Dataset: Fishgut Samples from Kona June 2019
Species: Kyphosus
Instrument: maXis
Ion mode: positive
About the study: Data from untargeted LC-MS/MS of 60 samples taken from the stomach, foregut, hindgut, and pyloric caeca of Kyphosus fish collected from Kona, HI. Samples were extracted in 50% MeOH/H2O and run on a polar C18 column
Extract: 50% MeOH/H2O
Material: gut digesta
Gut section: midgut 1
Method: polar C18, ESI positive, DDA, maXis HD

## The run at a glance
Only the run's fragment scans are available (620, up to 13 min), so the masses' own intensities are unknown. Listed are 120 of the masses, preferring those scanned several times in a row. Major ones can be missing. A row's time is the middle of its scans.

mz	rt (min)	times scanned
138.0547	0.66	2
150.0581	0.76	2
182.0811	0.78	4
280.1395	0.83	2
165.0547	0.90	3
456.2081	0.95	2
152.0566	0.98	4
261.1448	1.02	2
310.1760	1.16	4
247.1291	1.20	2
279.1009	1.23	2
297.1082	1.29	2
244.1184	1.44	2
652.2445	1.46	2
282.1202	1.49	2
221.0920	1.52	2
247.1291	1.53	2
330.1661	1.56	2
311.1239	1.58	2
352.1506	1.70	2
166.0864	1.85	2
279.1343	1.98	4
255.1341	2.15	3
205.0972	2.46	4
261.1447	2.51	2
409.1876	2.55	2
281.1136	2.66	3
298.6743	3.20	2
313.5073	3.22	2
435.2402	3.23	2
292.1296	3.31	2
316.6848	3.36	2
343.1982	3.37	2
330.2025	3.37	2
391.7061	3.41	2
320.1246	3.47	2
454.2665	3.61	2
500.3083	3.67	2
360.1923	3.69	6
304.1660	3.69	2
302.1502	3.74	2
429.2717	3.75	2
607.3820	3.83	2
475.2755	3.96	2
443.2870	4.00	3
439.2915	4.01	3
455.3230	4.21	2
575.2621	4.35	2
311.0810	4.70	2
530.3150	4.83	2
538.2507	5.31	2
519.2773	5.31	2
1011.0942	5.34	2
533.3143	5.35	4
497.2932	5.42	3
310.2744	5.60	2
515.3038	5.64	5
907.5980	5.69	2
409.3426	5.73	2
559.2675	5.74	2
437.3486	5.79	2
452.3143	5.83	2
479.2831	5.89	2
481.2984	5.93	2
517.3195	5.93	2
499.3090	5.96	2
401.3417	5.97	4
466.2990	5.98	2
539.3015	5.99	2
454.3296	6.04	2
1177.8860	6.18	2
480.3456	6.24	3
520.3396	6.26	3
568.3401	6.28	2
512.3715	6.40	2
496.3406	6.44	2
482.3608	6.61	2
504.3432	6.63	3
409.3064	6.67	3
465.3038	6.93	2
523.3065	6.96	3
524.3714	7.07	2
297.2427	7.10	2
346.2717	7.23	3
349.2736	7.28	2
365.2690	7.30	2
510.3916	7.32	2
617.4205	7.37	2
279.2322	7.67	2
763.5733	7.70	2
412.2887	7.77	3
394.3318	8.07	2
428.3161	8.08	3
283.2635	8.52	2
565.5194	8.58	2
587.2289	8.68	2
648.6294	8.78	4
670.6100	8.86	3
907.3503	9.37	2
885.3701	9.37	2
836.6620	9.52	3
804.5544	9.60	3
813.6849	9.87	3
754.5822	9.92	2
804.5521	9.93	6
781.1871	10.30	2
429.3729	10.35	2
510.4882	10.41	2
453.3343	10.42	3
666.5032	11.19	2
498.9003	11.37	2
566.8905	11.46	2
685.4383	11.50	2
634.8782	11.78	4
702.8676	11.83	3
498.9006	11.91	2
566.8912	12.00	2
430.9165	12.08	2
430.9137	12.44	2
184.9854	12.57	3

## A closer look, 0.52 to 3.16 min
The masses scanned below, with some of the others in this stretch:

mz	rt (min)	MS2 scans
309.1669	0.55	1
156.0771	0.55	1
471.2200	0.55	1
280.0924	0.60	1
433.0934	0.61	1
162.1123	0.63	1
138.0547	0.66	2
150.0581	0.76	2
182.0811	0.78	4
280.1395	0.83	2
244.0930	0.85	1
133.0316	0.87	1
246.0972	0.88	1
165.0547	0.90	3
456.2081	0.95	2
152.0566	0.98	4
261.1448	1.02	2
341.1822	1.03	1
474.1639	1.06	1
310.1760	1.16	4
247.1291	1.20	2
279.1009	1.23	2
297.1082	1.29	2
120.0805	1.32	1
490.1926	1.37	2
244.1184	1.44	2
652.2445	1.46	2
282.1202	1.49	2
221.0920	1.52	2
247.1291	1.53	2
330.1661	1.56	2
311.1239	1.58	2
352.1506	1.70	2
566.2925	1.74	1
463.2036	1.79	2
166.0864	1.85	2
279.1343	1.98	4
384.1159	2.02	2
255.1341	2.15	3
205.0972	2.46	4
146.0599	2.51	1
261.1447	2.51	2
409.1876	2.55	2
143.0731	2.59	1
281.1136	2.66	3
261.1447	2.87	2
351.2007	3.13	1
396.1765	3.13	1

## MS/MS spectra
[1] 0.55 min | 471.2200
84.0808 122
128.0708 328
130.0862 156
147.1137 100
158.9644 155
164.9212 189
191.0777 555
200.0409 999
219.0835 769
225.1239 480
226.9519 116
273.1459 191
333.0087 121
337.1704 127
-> Best ion formula, uncertain: C18H35N2O12+. This scan alone may not settle the call.

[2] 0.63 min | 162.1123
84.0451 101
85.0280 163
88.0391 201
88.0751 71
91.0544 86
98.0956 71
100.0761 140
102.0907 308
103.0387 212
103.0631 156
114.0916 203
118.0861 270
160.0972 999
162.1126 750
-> The ion is C7H16NO3+.
Peak assignments: 84.0451 C4H6NO+; 85.0280 C4H5O2+; 88.0391 C3H6NO2+; 88.0751 C4H10NO+; 91.0544 C7H7+; 98.0956 C6H12N+; 100.0761 C5H10NO+; 102.0907 C5H12NO+; 103.0387 C4H7O3+; 114.0916 C6H12NO+; 118.0861 C5H12NO2+; 162.1126 C7H16NO3+ (precursor)

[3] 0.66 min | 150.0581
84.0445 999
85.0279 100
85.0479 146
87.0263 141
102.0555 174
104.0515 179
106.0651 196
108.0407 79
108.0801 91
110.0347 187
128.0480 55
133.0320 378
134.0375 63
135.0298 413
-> The ion is C5H12NO2S+. This scan alone may not settle the call.
Peak assignments: 84.0445 C4H6NO+; 85.0279 C4H5O2+; 87.0263 C4H7S+; 102.0555 C4H8NO2+; 133.0320 C5H9O2S+

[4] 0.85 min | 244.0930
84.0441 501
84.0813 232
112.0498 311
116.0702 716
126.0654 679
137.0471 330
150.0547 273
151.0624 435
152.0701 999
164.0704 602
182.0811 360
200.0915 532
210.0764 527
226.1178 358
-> Best ion formula, uncertain: C9H14N3O5+.
Peak assignments: 84.0441 C4H6NO+; 84.0813 C5H10N+; 112.0498 C4H6N3O+; 116.0702 C5H10NO2+; 126.0654 C5H8N3O+; 137.0471 C7H7NO2+•; 150.0547 C8H8NO2+; 151.0624 C8H9NO2+•; 152.0701 C8H10NO2+

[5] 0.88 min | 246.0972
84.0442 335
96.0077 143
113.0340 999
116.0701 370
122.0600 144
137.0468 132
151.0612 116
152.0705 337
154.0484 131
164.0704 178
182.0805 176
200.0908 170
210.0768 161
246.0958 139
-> The ion is C10H16NO6+.
Peak assignments: 84.0442 C4H6NO+; 96.0077 C4H2NO2+; 116.0701 C5H10NO2+; 122.0600 C7H8NO+; 137.0468 C7H7NO2+•; 152.0705 C8H10NO2+; 164.0704 C9H10NO2+; 182.0805 C9H12NO3+; 200.0908 C9H14NO4+; 210.0768 C10H12NO4+; 246.0958 C10H16NO6+ (precursor)

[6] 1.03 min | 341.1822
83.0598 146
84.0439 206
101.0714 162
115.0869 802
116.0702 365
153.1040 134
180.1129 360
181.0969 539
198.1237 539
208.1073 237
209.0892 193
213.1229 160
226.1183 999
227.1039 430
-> Likely Pro-Gln-Pro, NC(=O)CCC(NC(=O)C1CCCN1)C(=O)N1CCCC1C(=O)O or a close isomer (C15H24N4O5, [M+H]+). Class: Polypeptides.
Peak assignments: 83.0598 C4H7N2+; 84.0439 C4H6NO+; 101.0714 C4H9N2O+; 115.0869 C5H11N2O+; 116.0702 C5H10NO2+; 180.1129 C9H14N3O+; 181.0969 C9H13N2O2+; 198.1237 C9H16N3O2+; 208.1073 C10H14N3O2+; 213.1229 C10H17N2O3+; 226.1183 C10H16N3O3+

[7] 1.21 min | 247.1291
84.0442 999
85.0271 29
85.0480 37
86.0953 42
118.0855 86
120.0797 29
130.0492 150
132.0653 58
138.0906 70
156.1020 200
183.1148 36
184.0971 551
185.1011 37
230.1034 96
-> [M+H]+ of C10H18N2O5; best candidate, uncertain: gamma-glutamylvaline, CC(C)C(NC(=O)CCC(N)C(=O)O)C(=O)O. Class: Carboxylic acids and derivatives.
Possible structures for C10H18N2O5 [M+H]+ (probability): gamma-glutamylvaline, CC(C)C(NC(=O)CCC(N)C(=O)O)C(=O)O 0.54; 2-amino-5-[[(1S)-1-carboxybutyl]amino]-5-oxopentanoic acid, CCCC(NC(=O)CCC(N)C(=O)O)C(=O)O 0.04; H-glu-val-oh, CC(C)C(NC(=O)C(N)CCC(=O)O)C(=O)O 0.03; not listed 0.39
Peak assignments: 84.0442 C4H6NO+; 118.0855 C5H12NO2+; 130.0492 C5H8NO3+; 132.0653 C5H10NO3+; 138.0906 C8H12NO+; 156.1020 C8H14NO2+; 184.0971 C9H14NO3+

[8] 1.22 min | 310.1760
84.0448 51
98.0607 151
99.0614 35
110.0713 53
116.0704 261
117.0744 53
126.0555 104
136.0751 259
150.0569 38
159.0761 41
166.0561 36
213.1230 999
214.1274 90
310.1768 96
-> Tentatively Pro-Pro-Pro, O=C(O)C1CCCN1C(=O)C1CCCN1C(=O)C1CCCN1 or a related isomer (C15H23N3O4, [M+H]+). This scan alone may not settle the call.
Peak assignments: 84.0448 C4H6NO+; 98.0607 C5H8NO+; 110.0713 C5H8N3+; 116.0704 C5H10NO2+; 126.0555 C6H8NO2+; 136.0751 C8H10NO+; 159.0761 C6H11N2O3+; 213.1230 C10H17N2O3+; 310.1768 C15H24N3O4+ (precursor)

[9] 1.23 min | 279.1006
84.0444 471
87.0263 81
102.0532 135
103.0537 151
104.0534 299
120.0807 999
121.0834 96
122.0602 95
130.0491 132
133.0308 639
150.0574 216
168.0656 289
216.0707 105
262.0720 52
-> [M+H]+ of C10H18N2O5S; best candidate, uncertain: gamma-Glutamylmethionine, CSCCC(NC(=O)CCC(N)C(=O)O)C(=O)O. Class: Carboxylic acids and derivatives.
Possible structures for C10H18N2O5S [M+H]+ (probability): gamma-Glutamylmethionine, CSCCC(NC(=O)CCC(N)C(=O)O)C(=O)O 0.54; not listed 0.46
Peak assignments: 84.0444 C4H6NO+; 87.0263 C4H7S+; 103.0537 C8H7+; 104.0534 C4H10NS+; 120.0807 C8H10N+; 122.0602 C7H8NO+; 130.0491 C5H8NO3+; 133.0308 C5H9O2S+; 150.0574 C5H12NO2S+; 168.0656 C8H10NO3+

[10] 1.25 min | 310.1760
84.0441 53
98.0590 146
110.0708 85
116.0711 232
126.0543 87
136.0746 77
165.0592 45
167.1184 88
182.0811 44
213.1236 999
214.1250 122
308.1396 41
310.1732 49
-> Tentatively Pro-Pro-Pro, O=C(O)C1CCCN1C(=O)C1CCCN1C(=O)C1CCCN1 or a related isomer (C15H23N3O4, [M+H]+). This scan alone may not settle the call.
Peak assignments: 84.0441 C4H6NO+; 98.0590 C5H8NO+; 110.0708 C5H8N3+; 116.0711 C5H10NO2+; 126.0543 C6H8NO2+; 136.0746 C8H10NO+; 167.1184 C9H15N2O+; 182.0811 C9H12NO3+; 213.1236 C10H17N2O3+; 310.1732 C15H24N3O4+ (precursor)

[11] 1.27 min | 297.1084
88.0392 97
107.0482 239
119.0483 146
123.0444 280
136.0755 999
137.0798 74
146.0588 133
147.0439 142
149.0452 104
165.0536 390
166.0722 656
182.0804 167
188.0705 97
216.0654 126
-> Tentatively Aspartyltyrosine, NC(CC(=O)O)C(=O)NC(Cc1ccc(O)cc1)C(=O)O or a related isomer (C13H16N2O6, [M+H]+).
Possible structures for C13H16N2O6 [M+H]+ (probability): Aspartyltyrosine, NC(CC(=O)O)C(=O)NC(Cc1ccc(O)cc1)C(=O)O 0.39; NC(CC(=O)NC(Cc1ccc(O)cc1)C(=O)O)C(=O)O 0.30; not listed 0.31
Peak assignments: 88.0392 C3H6NO2+; 107.0482 C7H7O+; 119.0483 C8H7O+; 123.0444 C7H7O2+; 136.0755 C8H10NO+; 147.0439 C9H7O2+; 149.0452 C5H9O5+; 165.0536 C9H9O3+; 182.0804 C9H12NO3+; 188.0705 C11H10NO2+; 216.0654 C12H10NO3+

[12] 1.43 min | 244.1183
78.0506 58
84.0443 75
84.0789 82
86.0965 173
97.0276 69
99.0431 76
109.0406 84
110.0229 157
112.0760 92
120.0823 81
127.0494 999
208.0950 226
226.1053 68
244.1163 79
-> Fragments with one fitting formula: 112.0760 C6H10NO+, 110.0229 C5H4NO2+, 86.0965 C5H12N+, 84.0443 C4H6NO+. Formula: undetermined. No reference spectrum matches.

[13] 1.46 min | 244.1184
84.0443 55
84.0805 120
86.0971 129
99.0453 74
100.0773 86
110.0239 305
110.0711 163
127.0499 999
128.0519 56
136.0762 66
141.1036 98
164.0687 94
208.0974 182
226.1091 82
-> Losses from the precursor: 2 H2O to 208.0974. Fragments with one fitting formula: 110.0711 C5H8N3+, 110.0239 C5H4NO2+, 84.0805 C5H10N+, 84.0443 C4H6NO+. Formula: undetermined. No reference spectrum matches.

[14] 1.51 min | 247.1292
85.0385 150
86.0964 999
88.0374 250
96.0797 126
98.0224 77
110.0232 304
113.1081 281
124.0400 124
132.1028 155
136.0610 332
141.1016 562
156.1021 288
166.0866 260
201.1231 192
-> Tentatively aspartylleucine, CC(C)CC(NC(=O)C(N)CC(=O)O)C(=O)O or a related isomer (C10H18N2O5, [M+H]+). Class: Carboxylic acids and derivatives.
Peak assignments: 86.0964 C5H12N+; 96.0797 C6H10N+; 110.0232 C5H4NO2+; 113.1081 C6H13N2+; 124.0400 C6H6NO2+; 136.0610 C4H10NO4+; 141.1016 C7H13N2O+; 156.1021 C8H14NO2+; 166.0866 C9H12NO2+; 201.1231 C9H17N2O3+

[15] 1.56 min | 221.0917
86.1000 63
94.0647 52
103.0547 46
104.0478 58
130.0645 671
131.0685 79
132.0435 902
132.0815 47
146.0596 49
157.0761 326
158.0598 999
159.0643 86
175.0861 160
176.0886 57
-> [M+H]+ of C11H12N2O3; best candidate, uncertain: Oxindolylalanine, NC(CC1C(=O)Nc2ccccc21)C(=O)O.
Possible structures for C11H12N2O3 [M+H]+ (probability): Oxindolylalanine, NC(CC1C(=O)Nc2ccccc21)C(=O)O 0.55; O=C(O)C1CC2c3ccccc3NOC2N1 0.06; O=C(O)C1CC2(O)c3ccccc3NC2N1 0.05; not listed 0.34
Peak assignments: 94.0647 C6H8N+; 103.0547 C8H7+; 130.0645 C9H8N+; 132.0435 C8H6NO+; 132.0815 C9H10N+; 146.0596 C9H8NO+; 157.0761 C10H9N2+; 158.0598 C10H8NO+; 175.0861 C10H11N2O+

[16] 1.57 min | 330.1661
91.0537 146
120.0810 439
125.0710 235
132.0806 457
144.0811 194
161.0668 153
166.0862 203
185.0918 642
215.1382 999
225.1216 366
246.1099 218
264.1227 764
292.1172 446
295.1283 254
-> Tentatively Asp-Pro-Val, CC(C)C(NC(=O)C1CCCN1C(=O)C(N)CC(=O)O)C(=O)O or a related isomer (C14H23N3O6, [M+H]+).
Peak assignments: 91.0537 C7H7+; 120.0810 C8H10N+; 125.0710 C6H9N2O+; 132.0806 C9H10N+; 144.0811 C10H10N+; 166.0862 C9H12NO2+; 185.0918 C8H13N2O3+; 215.1382 C10H19N2O3+; 295.1283 C14H19N2O5+

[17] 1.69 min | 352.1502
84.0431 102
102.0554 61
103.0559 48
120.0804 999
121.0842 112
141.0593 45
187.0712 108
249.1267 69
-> Likely Phe-Glu-Gly, NC(Cc1ccccc1)C(=O)NC(CCC(=O)O)C(=O)NCC(=O)O or a close isomer (C16H21N3O6, [M+H]+).
Peak assignments: 102.0554 C4H8NO2+; 120.0804 C8H10N+; 187.0712 C7H11N2O4+

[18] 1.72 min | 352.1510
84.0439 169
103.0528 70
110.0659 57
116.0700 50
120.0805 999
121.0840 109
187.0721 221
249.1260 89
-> Likely Phe-Glu-Gly, NC(Cc1ccccc1)C(=O)NC(CCC(=O)O)C(=O)NCC(=O)O or a close isomer (C16H21N3O6, [M+H]+).
Peak assignments: 84.0439 C4H6NO+; 116.0700 C5H10NO2+; 120.0805 C8H10N+

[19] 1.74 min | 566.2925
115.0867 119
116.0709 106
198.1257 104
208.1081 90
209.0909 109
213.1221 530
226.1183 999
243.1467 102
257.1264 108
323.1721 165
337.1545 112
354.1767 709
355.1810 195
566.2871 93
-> Fragments with one fitting formula: 116.0709 C5H10NO2+, 115.0867 C5H11N2O+. Formula: undetermined. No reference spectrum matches.

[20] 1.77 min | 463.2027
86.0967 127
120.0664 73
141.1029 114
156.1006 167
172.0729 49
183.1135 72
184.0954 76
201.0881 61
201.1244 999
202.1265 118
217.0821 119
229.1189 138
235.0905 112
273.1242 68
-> C18H31N4O10+; most likely C18H30N4O10 as [M+H]+. No structure assigned.

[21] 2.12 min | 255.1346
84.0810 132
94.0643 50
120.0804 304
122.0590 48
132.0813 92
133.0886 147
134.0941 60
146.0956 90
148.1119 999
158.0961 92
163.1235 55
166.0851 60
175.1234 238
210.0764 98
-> C12H19N2O4+; most likely C12H18N2O4 as [M+H]+. No structure assigned.
Peak assignments: 84.0810 C5H10N+; 94.0643 C6H8N+; 120.0804 C8H10N+; 122.0590 C7H8NO+; 132.0813 C9H10N+; 133.0886 C9H11N+•; 146.0956 C10H12N+; 148.1119 C10H14N+; 158.0961 C11H12N+; 163.1235 C10H15N2+; 166.0851 C9H12NO2+; 175.1234 C11H15N2+; 210.0764 C10H12NO4+

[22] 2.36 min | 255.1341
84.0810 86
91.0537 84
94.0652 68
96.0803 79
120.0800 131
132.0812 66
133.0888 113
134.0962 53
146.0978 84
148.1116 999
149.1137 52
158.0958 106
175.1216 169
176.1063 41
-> C12H19N2O4+; most likely C12H18N2O4 as [M+H]+. No structure assigned.
Peak assignments: 84.0810 C5H10N+; 91.0537 C7H7+; 94.0652 C6H8N+; 96.0803 C6H10N+; 120.0800 C8H10N+; 132.0812 C9H10N+; 133.0888 C9H11N+•; 134.0962 C9H12N+; 148.1116 C10H14N+; 158.0958 C11H12N+; 176.1063 C11H14NO+

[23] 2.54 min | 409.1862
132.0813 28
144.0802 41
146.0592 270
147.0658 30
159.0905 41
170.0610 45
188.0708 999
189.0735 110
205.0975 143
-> The ion is C22H25N4O4+. Class: Indoles and derivatives.
Peak assignments: 144.0802 C10H10N+; 146.0592 C9H8NO+; 159.0905 C10H11N2+; 188.0708 C11H10NO2+; 205.0975 C11H13N2O2+

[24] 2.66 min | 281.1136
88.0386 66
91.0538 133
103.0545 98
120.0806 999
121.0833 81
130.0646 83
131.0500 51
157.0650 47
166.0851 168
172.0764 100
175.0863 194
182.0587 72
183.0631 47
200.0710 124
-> Asp-Phe, C13H16N2O5, [M+H]+, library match (level 2). SMILES NC(CC(=O)O)C(=O)NC(Cc1ccccc1)C(=O)O. (Organic acids and derivatives > Carboxylic acids and derivatives).
Peak assignments: 88.0386 C3H6NO2+; 91.0538 C7H7+ benzyl/tropylium; 103.0545 C8H7+; 120.0806 C8H10N+ phenylalanine immonium; 130.0646 C9H8N+; 157.0650 C11H9O+; 166.0851 C9H12NO2+ (*NC(Cc1ccccc1)C(=O)O); 172.0764 C11H10NO+; 175.0863 C10H11N2O+; 200.0710 C12H10NO2+

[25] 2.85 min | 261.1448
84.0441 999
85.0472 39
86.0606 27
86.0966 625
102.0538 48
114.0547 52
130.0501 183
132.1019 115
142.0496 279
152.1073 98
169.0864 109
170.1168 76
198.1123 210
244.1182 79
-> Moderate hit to gamma-Glutamylleucine, CC(C)CC(NC(=O)CCC(N)C(=O)O)C(=O)O; C11H20N2O5 as [M+H]+. The formula is firmer than the structure. Belongs to Carboxylic acids and derivatives.
Peak assignments: 84.0441 C4H6NO+; 86.0966 C5H12N+; 114.0547 C5H8NO2+; 130.0501 C5H8NO3+; 132.1019 C6H14NO2+; 142.0496 C6H8NO3+; 152.1073 C9H14NO+; 170.1168 C9H16NO2+; 198.1123 C10H16NO3+

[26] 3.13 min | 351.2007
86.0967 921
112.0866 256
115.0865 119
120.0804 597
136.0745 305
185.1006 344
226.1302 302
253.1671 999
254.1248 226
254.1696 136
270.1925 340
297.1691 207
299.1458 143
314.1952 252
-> Losses from the precursor: 3 H2O to 297.1691. Fragments with one fitting formula: 120.0804 C8H10N+, 115.0865 C5H11N2O+, 112.0866 C5H10N3+, 86.0967 C5H12N+. Formula: undetermined. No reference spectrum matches.

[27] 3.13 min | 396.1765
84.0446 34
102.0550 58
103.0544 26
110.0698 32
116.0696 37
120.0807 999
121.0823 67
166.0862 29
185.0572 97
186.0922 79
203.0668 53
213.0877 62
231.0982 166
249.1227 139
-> Tentatively Phe-Glu-Thr, CC(O)C(NC(=O)C(CCC(=O)O)NC(=O)C(N)Cc1ccccc1)C(=O)O or a related isomer (C18H25N3O7, [M+H]+).
Possible structures for C18H25N3O7 [M+H]+ (probability): Phe-Glu-Thr, CC(O)C(NC(=O)C(CCC(=O)O)NC(=O)C(N)Cc1ccccc1)C(=O)O 0.40; Glu-Phe-Thr, CC(O)C(NC(=O)C(Cc1ccccc1)NC(=O)C(N)CCC(=O)O)C(=O)O 0.20; not listed 0.40
Peak assignments: 102.0550 C4H8NO2+; 120.0807 C8H10N+; 203.0668 C7H11N2O5+; 231.0982 C9H15N2O5+; 249.1227 C13H17N2O3+

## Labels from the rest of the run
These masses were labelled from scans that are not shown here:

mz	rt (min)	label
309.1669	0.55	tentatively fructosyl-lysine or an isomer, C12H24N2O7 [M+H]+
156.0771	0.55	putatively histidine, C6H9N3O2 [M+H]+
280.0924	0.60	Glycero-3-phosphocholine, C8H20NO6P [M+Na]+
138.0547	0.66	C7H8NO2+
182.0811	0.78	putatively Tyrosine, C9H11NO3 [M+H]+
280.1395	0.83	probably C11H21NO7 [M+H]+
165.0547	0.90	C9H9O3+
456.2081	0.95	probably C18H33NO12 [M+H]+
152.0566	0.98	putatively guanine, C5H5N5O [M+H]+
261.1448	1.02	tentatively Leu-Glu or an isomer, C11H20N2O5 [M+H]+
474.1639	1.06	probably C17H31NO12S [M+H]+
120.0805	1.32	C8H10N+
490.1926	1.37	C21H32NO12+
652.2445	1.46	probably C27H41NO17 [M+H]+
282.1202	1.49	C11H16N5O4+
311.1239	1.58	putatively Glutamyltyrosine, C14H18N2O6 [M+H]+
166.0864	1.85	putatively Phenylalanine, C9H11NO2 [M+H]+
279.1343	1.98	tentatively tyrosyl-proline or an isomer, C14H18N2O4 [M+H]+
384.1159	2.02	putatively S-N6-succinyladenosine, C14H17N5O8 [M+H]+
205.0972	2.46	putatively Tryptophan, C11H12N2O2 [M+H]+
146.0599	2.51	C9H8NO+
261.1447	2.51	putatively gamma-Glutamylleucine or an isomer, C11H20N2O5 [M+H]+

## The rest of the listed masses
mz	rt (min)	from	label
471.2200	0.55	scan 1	tentatively C18H35N2O12+
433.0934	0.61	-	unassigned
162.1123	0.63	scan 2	C7H16NO3+
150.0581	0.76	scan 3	probably C5H12NO2S+
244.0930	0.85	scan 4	tentatively C9H14N3O5+
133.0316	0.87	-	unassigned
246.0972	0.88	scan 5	C10H16NO6+
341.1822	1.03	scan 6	likely Pro-Gln-Pro or an isomer, C15H24N4O5 [M+H]+
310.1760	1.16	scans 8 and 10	tentatively Pro-Pro-Pro or an isomer, C15H23N3O4 [M+H]+
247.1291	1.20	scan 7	tentatively gamma-glutamylvaline, C10H18N2O5 [M+H]+
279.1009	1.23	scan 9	tentatively gamma-Glutamylmethionine, C10H18N2O5S [M+H]+
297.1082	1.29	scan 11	tentatively Aspartyltyrosine or an isomer, C13H16N2O6 [M+H]+
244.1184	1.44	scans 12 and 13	unassigned
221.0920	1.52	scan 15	tentatively Oxindolylalanine, C11H12N2O3 [M+H]+
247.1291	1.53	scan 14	tentatively aspartylleucine or an isomer, C10H18N2O5 [M+H]+
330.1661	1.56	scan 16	tentatively Asp-Pro-Val or an isomer, C14H23N3O6 [M+H]+
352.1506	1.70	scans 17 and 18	likely Phe-Glu-Gly or an isomer, C16H21N3O6 [M+H]+
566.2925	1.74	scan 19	unassigned
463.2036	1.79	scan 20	probably C18H30N4O10 [M+H]+
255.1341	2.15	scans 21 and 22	probably C12H18N2O4 [M+H]+
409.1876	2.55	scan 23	C22H25N4O4+
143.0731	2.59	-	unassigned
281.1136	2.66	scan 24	putatively Asp-Phe, C13H16N2O5 [M+H]+
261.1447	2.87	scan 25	tentatively gamma-Glutamylleucine or an isomer, C11H20N2O5 [M+H]+
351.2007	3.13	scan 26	unassigned
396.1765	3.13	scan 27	tentatively Phe-Glu-Thr or an isomer, C18H25N3O7 [M+H]+